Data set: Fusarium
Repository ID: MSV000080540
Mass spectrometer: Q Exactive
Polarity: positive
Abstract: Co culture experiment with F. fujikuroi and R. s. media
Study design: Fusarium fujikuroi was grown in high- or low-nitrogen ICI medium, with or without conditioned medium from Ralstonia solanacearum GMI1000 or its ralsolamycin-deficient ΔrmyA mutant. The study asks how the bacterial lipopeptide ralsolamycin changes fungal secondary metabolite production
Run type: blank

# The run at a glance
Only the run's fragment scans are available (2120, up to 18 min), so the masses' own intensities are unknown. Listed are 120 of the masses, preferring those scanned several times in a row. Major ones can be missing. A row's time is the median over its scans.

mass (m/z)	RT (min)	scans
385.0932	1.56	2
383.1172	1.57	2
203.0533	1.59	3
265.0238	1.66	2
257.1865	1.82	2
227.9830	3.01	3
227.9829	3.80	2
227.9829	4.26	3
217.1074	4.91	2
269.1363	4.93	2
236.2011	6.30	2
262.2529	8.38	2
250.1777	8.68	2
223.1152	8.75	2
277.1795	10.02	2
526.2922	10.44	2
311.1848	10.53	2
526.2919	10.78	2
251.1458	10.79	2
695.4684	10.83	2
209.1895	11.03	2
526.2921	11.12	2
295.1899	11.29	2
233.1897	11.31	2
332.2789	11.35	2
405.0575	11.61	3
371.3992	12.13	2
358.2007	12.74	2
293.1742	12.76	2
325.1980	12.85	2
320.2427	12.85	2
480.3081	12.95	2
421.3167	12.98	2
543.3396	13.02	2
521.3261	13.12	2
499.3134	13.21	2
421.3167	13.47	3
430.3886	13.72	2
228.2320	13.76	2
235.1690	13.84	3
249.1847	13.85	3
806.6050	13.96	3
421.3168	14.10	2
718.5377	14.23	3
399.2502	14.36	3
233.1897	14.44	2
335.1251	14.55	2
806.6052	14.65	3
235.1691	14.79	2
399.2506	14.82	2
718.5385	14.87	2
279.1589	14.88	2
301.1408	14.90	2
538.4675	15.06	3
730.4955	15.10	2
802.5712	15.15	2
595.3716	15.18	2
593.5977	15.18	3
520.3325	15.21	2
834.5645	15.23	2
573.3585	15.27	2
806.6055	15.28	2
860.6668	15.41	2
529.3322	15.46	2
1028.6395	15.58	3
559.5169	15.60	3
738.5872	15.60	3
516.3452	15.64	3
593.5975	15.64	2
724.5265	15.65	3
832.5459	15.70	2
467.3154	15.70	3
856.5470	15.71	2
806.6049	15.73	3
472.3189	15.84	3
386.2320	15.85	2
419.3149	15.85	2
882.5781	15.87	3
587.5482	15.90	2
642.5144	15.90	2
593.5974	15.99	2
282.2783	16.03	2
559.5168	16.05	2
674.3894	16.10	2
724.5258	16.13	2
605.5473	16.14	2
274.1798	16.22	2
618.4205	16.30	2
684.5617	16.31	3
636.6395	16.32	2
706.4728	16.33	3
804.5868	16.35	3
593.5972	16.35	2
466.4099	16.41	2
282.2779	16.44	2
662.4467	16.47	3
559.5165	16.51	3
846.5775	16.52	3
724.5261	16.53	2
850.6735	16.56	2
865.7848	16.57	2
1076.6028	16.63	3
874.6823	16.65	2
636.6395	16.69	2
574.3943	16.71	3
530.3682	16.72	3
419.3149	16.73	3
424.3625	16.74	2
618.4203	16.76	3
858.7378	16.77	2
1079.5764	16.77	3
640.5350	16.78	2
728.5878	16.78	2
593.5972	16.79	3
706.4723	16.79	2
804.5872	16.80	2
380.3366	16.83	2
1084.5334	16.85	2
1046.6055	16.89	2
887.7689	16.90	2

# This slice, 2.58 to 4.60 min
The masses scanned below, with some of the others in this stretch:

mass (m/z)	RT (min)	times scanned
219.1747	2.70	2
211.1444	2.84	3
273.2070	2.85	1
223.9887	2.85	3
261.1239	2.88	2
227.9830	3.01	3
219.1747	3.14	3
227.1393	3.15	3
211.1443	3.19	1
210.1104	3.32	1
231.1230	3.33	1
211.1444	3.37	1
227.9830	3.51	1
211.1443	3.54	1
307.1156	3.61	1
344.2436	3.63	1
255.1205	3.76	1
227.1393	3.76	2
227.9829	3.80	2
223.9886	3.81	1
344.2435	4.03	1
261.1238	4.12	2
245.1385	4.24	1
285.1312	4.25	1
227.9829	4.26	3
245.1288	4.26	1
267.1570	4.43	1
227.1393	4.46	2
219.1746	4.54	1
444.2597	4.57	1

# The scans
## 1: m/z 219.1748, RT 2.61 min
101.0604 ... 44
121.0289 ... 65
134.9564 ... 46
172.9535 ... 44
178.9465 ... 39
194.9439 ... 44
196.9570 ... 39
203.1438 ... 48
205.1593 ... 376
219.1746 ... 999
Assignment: Ion formula probably C15H23O+.
Assigned peaks: m/z 203.1438 C14H19O+ loss of CH4; m/z 205.1593 C14H21O+ loss of CH2; m/z 219.1746 C15H23O+ (precursor)

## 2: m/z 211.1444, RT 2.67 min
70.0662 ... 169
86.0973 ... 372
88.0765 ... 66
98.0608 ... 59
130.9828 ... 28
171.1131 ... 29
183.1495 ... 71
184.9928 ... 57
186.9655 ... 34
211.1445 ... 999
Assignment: Ion C11H19N2O2+, likely [M+H]+ of C11H18N2O2; structure open. Likely class: Carboxylic acids and derivatives.
Structure candidates for C11H18N2O2 [M+H]+, most likely first: Cyclo(proline-leucine), CC(C)CC1NC(=O)C2CCCN2C1=O: 0.19; something else: 0.81
Assigned peaks: m/z 70.0662 C4H8N+; m/z 86.0973 C5H12N+; m/z 88.0765 C4H10NO+; m/z 98.0608 C5H8NO+; m/z 171.1131 C8H15N2O2+ loss of C3H4; m/z 183.1495 C10H19N2O+ loss of CO; m/z 211.1445 C11H19N2O2+ (precursor)

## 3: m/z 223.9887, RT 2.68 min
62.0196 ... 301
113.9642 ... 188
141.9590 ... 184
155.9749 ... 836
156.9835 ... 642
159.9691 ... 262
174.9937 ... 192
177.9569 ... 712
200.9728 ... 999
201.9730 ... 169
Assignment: Likely inorganic or metal-containing ion.

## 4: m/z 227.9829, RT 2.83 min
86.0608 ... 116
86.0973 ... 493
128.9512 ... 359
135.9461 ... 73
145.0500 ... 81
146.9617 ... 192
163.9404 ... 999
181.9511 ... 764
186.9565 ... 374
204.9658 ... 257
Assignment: Likely inorganic or metal-containing ion.

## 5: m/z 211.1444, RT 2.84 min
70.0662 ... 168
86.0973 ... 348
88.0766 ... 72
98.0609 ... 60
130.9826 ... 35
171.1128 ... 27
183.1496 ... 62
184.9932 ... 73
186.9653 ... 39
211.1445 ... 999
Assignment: Ion C11H19N2O2+, likely [M+H]+ of C11H18N2O2; structure open. Likely class: Carboxylic acids and derivatives.
Structure candidates for C11H18N2O2 [M+H]+, most likely first: Cyclo(proline-leucine), CC(C)CC1NC(=O)C2CCCN2C1=O: 0.19; something else: 0.81
Assigned peaks: m/z 70.0662 C4H8N+; m/z 86.0973 C5H12N+; m/z 88.0766 C4H10NO+; m/z 98.0609 C5H8NO+; m/z 171.1128 C8H15N2O2+ loss of C3H4; m/z 183.1496 C10H19N2O+ loss of CO; m/z 211.1445 C11H19N2O2+ (precursor)

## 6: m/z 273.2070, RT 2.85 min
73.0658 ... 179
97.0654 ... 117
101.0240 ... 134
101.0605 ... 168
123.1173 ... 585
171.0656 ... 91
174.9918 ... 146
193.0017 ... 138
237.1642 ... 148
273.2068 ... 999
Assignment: Fragments with one fitting formula: 123.1173 C9H15+, 101.0605 C5H9O2+, 101.0240 C4H5O3+, 97.0654 C6H9O+, 73.0658 C4H9O+. Formula candidates: C15H29O4+, score 0.26. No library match.

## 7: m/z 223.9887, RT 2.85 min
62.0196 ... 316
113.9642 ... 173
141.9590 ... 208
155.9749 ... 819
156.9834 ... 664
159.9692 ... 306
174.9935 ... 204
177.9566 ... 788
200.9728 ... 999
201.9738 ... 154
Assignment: Likely inorganic or metal-containing ion.

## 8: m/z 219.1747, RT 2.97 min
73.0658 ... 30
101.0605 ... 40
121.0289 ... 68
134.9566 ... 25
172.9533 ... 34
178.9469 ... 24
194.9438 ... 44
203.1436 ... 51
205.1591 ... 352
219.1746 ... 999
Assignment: Ion formula probably C15H23O+.
Assigned peaks: m/z 73.0658 C4H9O+; m/z 203.1436 C14H19O+ loss of CH4; m/z 205.1591 C14H21O+ loss of CH2; m/z 219.1746 C15H23O+ (precursor)

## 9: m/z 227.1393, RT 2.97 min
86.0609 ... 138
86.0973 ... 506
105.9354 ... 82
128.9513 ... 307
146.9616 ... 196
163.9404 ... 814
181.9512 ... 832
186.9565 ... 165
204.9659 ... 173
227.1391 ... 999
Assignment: Ion formula C11H19N2O3+; adduct and structure open. A better scan would help confirm this. Much of the strong signal is not assigned to this ion.

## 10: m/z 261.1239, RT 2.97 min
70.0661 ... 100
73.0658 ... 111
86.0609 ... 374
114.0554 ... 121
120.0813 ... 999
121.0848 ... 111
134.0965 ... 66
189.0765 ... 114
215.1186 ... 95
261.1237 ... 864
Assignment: Ion C14H17N2O3+, likely [M+H]+ of C14H16N2O3; structure open. Likely class: Carboxylic acids and derivatives.
Structure candidates for C14H16N2O3 [M+H]+, most likely first: cyclo(Phe-4-Hyp), O=C1C(Cc2ccccc2)N=C(O)C2CC(O)CN12: 0.21; cyclo(-L-Phe-D-6-Hyp), O=C1C(Cc2ccccc2)N=C(O)C2(O)CCCN12: 0.16; something else: 0.63
Assigned peaks: m/z 70.0661 C4H8N+; m/z 73.0658 C4H9O+; m/z 86.0609 C4H8NO+; m/z 114.0554 C5H8NO2+; m/z 120.0813 C8H10N+; m/z 134.0965 C9H12N+; m/z 215.1186 C13H15N2O+ loss of CH2O2; m/z 261.1237 C14H17N2O3+ (precursor)

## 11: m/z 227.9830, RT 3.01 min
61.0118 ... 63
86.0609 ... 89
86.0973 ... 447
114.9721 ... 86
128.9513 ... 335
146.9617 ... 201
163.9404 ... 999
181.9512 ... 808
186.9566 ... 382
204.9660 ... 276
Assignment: Likely inorganic or metal-containing ion.

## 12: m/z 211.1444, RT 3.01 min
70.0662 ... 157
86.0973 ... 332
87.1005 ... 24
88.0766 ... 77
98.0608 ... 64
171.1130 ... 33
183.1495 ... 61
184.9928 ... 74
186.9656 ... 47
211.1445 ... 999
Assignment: Ion C11H19N2O2+, likely [M+H]+ of C11H18N2O2; structure open. Likely class: Carboxylic acids and derivatives.
Structure candidates for C11H18N2O2 [M+H]+, most likely first: Cyclo(proline-leucine), CC(C)CC1NC(=O)C2CCCN2C1=O: 0.19; something else: 0.81
Assigned peaks: m/z 70.0662 C4H8N+; m/z 86.0973 C5H12N+; m/z 88.0766 C4H10NO+; m/z 98.0608 C5H8NO+; m/z 171.1130 C8H15N2O2+ loss of C3H4; m/z 183.1495 C10H19N2O+ loss of CO; m/z 211.1445 C11H19N2O2+ (precursor)

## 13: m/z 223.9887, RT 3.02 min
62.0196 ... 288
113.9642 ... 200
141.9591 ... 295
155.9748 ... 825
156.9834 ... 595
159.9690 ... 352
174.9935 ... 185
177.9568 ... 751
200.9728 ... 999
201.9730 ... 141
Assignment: Likely inorganic or metal-containing ion.

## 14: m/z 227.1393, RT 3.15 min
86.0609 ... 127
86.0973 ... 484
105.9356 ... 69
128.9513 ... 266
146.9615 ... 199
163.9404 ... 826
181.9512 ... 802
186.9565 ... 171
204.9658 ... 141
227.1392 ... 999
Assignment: Ion formula C11H19N2O3+; adduct and structure open. A better scan would help confirm this. Much of the strong signal is not assigned to this ion.

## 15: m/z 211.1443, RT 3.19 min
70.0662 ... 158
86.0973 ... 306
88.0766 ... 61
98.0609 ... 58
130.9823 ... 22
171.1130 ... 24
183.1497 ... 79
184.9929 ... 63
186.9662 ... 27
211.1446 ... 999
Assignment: Ion C11H19N2O2+, likely [M+H]+ of C11H18N2O2; structure open. Likely class: Carboxylic acids and derivatives.
Structure candidates for C11H18N2O2 [M+H]+, most likely first: Cyclo(proline-leucine), CC(C)CC1NC(=O)C2CCCN2C1=O: 0.19; something else: 0.81
Assigned peaks: m/z 70.0662 C4H8N+; m/z 86.0973 C5H12N+; m/z 88.0766 C4H10NO+; m/z 98.0609 C5H8NO+; m/z 171.1130 C8H15N2O2+ loss of C3H4; m/z 183.1497 C10H19N2O+ loss of CO; m/z 211.1446 C11H19N2O2+ (precursor)

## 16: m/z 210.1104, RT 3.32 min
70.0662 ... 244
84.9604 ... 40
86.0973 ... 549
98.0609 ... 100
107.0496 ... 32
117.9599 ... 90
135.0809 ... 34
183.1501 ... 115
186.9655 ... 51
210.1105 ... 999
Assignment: Fragments with one fitting formula: 98.0609 C5H8NO+, 86.0973 C5H12N+, 70.0662 C4H8N+. Possible markers: 86.0973 (leucine or isoleucine immonium), 70.0662 (proline immonium). Formula: undetermined. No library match.

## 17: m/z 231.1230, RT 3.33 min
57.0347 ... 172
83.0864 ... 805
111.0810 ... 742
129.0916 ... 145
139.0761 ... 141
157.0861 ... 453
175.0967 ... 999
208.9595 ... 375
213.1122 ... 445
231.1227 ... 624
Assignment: Ion C11H19O5+, likely [M+H]+ of C11H18O5; structure open.
Structure candidates for C11H18O5 [M+H]+, most likely first: 8-(oxiran-2-ylmethoxy)-8-oxooctanoic acid, O=C(O)CCCCCCC(=O)OCC1CO1: 0.28; something else: 0.72
Assigned peaks: m/z 57.0347 C3H5O+; m/z 83.0864 C6H11+; m/z 111.0810 C7H11O+; m/z 129.0916 C7H13O2+; m/z 139.0761 C8H11O2+ loss of C3H8O3; m/z 157.0861 C8H13O3+ loss of C3H6O2; m/z 175.0967 C8H15O4+ loss of C3H4O; m/z 213.1122 C11H17O4+ loss of H2O; m/z 231.1227 C11H19O5+ (precursor)

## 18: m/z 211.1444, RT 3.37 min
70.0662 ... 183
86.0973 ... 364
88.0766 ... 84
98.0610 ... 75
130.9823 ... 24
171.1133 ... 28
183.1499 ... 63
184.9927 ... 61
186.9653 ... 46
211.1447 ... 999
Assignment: Ion C11H19N2O2+, likely [M+H]+ of C11H18N2O2; structure open. Likely class: Carboxylic acids and derivatives.
Structure candidates for C11H18N2O2 [M+H]+, most likely first: Cyclo(proline-leucine), CC(C)CC1NC(=O)C2CCCN2C1=O: 0.19; something else: 0.81
Assigned peaks: m/z 70.0662 C4H8N+; m/z 86.0973 C5H12N+; m/z 88.0766 C4H10NO+; m/z 98.0610 C5H8NO+; m/z 171.1133 C8H15N2O2+ loss of C3H4; m/z 183.1499 C10H19N2O+ loss of CO; m/z 211.1447 C11H19N2O2+ (precursor)

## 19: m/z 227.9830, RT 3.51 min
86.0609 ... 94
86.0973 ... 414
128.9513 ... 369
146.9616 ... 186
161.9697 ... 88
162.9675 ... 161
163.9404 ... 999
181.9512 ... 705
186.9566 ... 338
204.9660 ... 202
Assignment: Likely inorganic or metal-containing ion.

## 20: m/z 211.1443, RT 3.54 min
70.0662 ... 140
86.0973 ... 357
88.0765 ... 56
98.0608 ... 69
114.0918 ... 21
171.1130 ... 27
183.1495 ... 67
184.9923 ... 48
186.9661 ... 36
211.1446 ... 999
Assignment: Ion C11H19N2O2+, likely [M+H]+ of C11H18N2O2; structure open. Likely class: Carboxylic acids and derivatives.
Structure candidates for C11H18N2O2 [M+H]+, most likely first: Cyclo(proline-leucine), CC(C)CC1NC(=O)C2CCCN2C1=O: 0.19; something else: 0.81
Assigned peaks: m/z 70.0662 C4H8N+; m/z 86.0973 C5H12N+; m/z 88.0765 C4H10NO+; m/z 98.0608 C5H8NO+; m/z 114.0918 C6H12NO+ loss of C5H7NO; m/z 171.1130 C8H15N2O2+ loss of C3H4; m/z 183.1495 C10H19N2O+ loss of CO; m/z 211.1446 C11H19N2O2+ (precursor)

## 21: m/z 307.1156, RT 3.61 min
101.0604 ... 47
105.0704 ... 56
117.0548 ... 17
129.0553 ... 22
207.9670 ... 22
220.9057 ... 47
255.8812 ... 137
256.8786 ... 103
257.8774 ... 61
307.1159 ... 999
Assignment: Fragments with one fitting formula: 129.0553 C6H9O3+, 117.0548 C5H9O3+, 105.0704 C8H9+, 101.0604 C5H9O2+. Formula: undetermined. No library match.

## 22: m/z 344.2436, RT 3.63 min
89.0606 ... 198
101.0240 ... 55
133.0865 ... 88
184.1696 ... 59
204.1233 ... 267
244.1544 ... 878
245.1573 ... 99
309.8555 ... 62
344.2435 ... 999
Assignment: Ion C18H34NO5+, likely [M+H]+ of C18H33NO5; structure open. Likely class: Fatty Acyls.
Structure candidates for C18H33NO5 [M+H]+, most likely first: CC(C)OC(=O)CCC(=O)OCCN1C(C)(C)CC(O)CC1(C)C (in silico): 0.08; COC(C)C(=O)CCC(=O)OCCN1C(C)(C)CC(O)CC1(C)C: 0.06; CCCOC(=O)CCC(=O)OCCN1C(C)(C)CC(O)CC1(C)C (in silico): 0.04; something else: 0.82
Assigned peaks: m/z 101.0240 C4H5O3+; m/z 184.1696 C11H22NO+; m/z 204.1233 C9H18NO4+; m/z 244.1544 C12H22NO4+; m/z 344.2435 C18H34NO5+ (precursor)

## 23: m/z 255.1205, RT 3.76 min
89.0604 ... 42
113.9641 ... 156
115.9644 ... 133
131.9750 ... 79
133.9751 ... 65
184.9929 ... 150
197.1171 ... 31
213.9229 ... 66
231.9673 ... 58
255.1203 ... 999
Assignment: Fragments with one fitting formula: 89.0604 C4H9O2+. Possible markers: 89.0604 (polyethylene glycol unit). Formula: undetermined. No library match.

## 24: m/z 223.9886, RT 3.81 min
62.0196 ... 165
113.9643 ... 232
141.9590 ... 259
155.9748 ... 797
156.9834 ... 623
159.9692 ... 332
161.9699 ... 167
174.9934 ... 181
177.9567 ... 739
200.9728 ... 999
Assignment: Likely inorganic or metal-containing ion.

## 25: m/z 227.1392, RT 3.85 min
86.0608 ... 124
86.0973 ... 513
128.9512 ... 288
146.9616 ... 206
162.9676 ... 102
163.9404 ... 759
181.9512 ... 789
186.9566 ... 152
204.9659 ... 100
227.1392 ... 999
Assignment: Ion formula C11H19N2O3+; adduct and structure open. A better scan would help confirm this. Much of the strong signal is not assigned to this ion.

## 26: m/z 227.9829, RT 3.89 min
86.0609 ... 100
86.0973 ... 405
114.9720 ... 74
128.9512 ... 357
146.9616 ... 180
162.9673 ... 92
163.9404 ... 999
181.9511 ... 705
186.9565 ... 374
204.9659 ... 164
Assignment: Likely inorganic or metal-containing ion.

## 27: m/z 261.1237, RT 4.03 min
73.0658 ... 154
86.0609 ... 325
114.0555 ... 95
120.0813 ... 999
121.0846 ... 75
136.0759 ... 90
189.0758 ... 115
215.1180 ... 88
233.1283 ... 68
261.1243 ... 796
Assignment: Ion formula probably C14H17N2O3+.
Assigned peaks: m/z 73.0658 C4H9O+; m/z 86.0609 C4H8NO+; m/z 114.0555 C5H8NO2+; m/z 120.0813 C8H10N+; m/z 136.0759 C8H10NO+; m/z 215.1180 C13H15N2O+ loss of CH2O2; m/z 233.1283 C13H17N2O2+ loss of CO; m/z 261.1243 C14H17N2O3+ (precursor)

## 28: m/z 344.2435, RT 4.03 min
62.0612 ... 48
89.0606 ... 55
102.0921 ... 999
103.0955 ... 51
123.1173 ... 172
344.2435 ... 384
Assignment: Ion C18H34NO5+, likely [M+H]+ of C18H33NO5; structure open. Likely class: Fatty Acyls.
Structure candidates for C18H33NO5 [M+H]+, most likely first: CCCOC(=O)CCC(=O)OC1CC(C)(C)N(CCO)C(C)(C)C1 (in silico): 0.07; CC(C)OC(=O)CCC(=O)OC1CC(C)(C)N(CCO)C(C)(C)C1 (in silico): 0.04; something else: 0.89
Assigned peaks: m/z 62.0612 C2H8NO+; m/z 102.0921 C5H12NO+; m/z 123.1173 C9H15+; m/z 344.2435 C18H34NO5+ (precursor)

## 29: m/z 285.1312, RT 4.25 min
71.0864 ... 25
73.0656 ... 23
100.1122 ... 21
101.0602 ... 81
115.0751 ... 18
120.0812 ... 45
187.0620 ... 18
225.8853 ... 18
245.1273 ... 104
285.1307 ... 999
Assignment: Fragments with one fitting formula: 120.0812 C8H10N+, 101.0602 C5H9O2+, 100.1122 C6H14N+, 73.0656 C4H9O+, 71.0864 C5H11+. Possible markers: 120.0812 (phenylalanine immonium). Formula: undetermined. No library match.

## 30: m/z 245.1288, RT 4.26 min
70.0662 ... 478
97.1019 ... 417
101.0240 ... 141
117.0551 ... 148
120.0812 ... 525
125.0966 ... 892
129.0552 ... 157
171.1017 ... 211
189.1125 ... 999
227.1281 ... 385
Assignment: Fragments with one fitting formula: 125.0966 C8H13O+, 120.0812 C8H10N+, 97.1019 C7H13+, 70.0662 C4H8N+. Possible markers: 120.0812 (phenylalanine immonium), 70.0662 (proline immonium). Formula: undetermined. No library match.

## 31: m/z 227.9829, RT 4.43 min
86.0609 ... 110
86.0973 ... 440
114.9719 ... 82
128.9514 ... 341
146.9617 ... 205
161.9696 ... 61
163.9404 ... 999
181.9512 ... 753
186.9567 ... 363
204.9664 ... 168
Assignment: Likely inorganic or metal-containing ion.

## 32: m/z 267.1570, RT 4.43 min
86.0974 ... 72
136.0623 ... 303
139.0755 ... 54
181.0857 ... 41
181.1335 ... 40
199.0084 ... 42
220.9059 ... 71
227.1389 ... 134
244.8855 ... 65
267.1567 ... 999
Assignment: Fragments with one fitting formula: 136.0623 C5H6N5+, 86.0974 C5H12N+. Possible markers: 136.0623 (protonated adenine), 86.0974 (leucine or isoleucine immonium). Formula: undetermined. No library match.

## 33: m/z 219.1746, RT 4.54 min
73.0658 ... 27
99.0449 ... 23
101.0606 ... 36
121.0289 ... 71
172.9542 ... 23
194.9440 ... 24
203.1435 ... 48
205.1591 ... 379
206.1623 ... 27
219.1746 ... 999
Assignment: Ion formula probably C15H23O+.
Assigned peaks: m/z 73.0658 C4H9O+; m/z 203.1435 C14H19O+ loss of CH4; m/z 205.1591 C14H21O+ loss of CH2; m/z 219.1746 C15H23O+ (precursor)

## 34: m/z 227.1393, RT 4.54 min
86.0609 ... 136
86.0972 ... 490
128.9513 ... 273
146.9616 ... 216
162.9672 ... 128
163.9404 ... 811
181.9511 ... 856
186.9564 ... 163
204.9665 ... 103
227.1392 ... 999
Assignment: Ion formula C11H19N2O3+; adduct and structure open. A better scan would help confirm this. Much of the strong signal is not assigned to this ion.

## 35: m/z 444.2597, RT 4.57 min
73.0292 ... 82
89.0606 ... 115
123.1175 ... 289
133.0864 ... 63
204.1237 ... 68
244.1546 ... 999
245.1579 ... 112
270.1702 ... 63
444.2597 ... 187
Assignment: Ion C22H38NO8+, likely [M+H]+ of C22H37NO8; structure open. Likely class: Fatty Acyls.
Assigned peaks: m/z 73.0292 C3H5O2+; m/z 89.0606 C4H9O2+; m/z 123.1175 C9H15+; m/z 133.0864 C6H13O3+; m/z 204.1237 C9H18NO4+; m/z 244.1546 C12H22NO4+; m/z 270.1702 C14H24NO4+; m/z 444.2597 C22H38NO8+ (precursor)

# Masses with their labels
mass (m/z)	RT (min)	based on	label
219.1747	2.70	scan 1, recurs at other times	tentatively C15H23O+ (perhaps background, or a peak's tail)
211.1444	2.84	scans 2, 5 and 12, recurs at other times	probably C11H18N2O2 [M+H]+ (perhaps background, or a peak's tail)
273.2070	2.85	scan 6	unlabelled
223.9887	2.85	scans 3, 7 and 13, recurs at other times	probably an inorganic or metal-containing ion (perhaps background, or a peak's tail)
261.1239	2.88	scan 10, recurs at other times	probably C14H16N2O3 [M+H]+ (perhaps background, or a peak's tail)
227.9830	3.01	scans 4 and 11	probably an inorganic or metal-containing ion
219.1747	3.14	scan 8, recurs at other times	tentatively C15H23O+ (perhaps background, or a peak's tail)
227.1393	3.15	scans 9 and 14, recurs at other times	probably C11H19N2O3+ (the spectrum may be mixed) (perhaps background, or a peak's tail)
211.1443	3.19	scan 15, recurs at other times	probably C11H18N2O2 [M+H]+ (perhaps background, or a peak's tail)
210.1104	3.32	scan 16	unlabelled
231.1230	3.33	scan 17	probably C11H18O5 [M+H]+
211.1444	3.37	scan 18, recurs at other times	probably C11H18N2O2 [M+H]+ (perhaps background, or a peak's tail)
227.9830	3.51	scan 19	probably an inorganic or metal-containing ion
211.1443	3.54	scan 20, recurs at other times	probably C11H18N2O2 [M+H]+ (perhaps background, or a peak's tail)
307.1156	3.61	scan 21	unlabelled
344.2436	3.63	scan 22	probably C18H33NO5 [M+H]+
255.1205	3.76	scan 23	unlabelled
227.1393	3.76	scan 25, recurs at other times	probably C11H19N2O3+ (the spectrum may be mixed) (perhaps background, or a peak's tail)
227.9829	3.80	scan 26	probably an inorganic or metal-containing ion
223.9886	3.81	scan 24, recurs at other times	probably an inorganic or metal-containing ion (perhaps background, or a peak's tail)
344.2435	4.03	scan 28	probably C18H33NO5 [M+H]+
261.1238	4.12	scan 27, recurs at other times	tentatively C14H17N2O3+ (perhaps background, or a peak's tail)
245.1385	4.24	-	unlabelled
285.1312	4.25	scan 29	unlabelled
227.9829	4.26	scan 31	probably an inorganic or metal-containing ion
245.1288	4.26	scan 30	unlabelled
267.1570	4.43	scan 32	unlabelled
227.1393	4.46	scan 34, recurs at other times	probably C11H19N2O3+ (the spectrum may be mixed) (perhaps background, or a peak's tail)
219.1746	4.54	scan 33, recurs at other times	tentatively C15H23O+ (perhaps background, or a peak's tail)
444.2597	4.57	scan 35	probably C22H37NO8 [M+H]+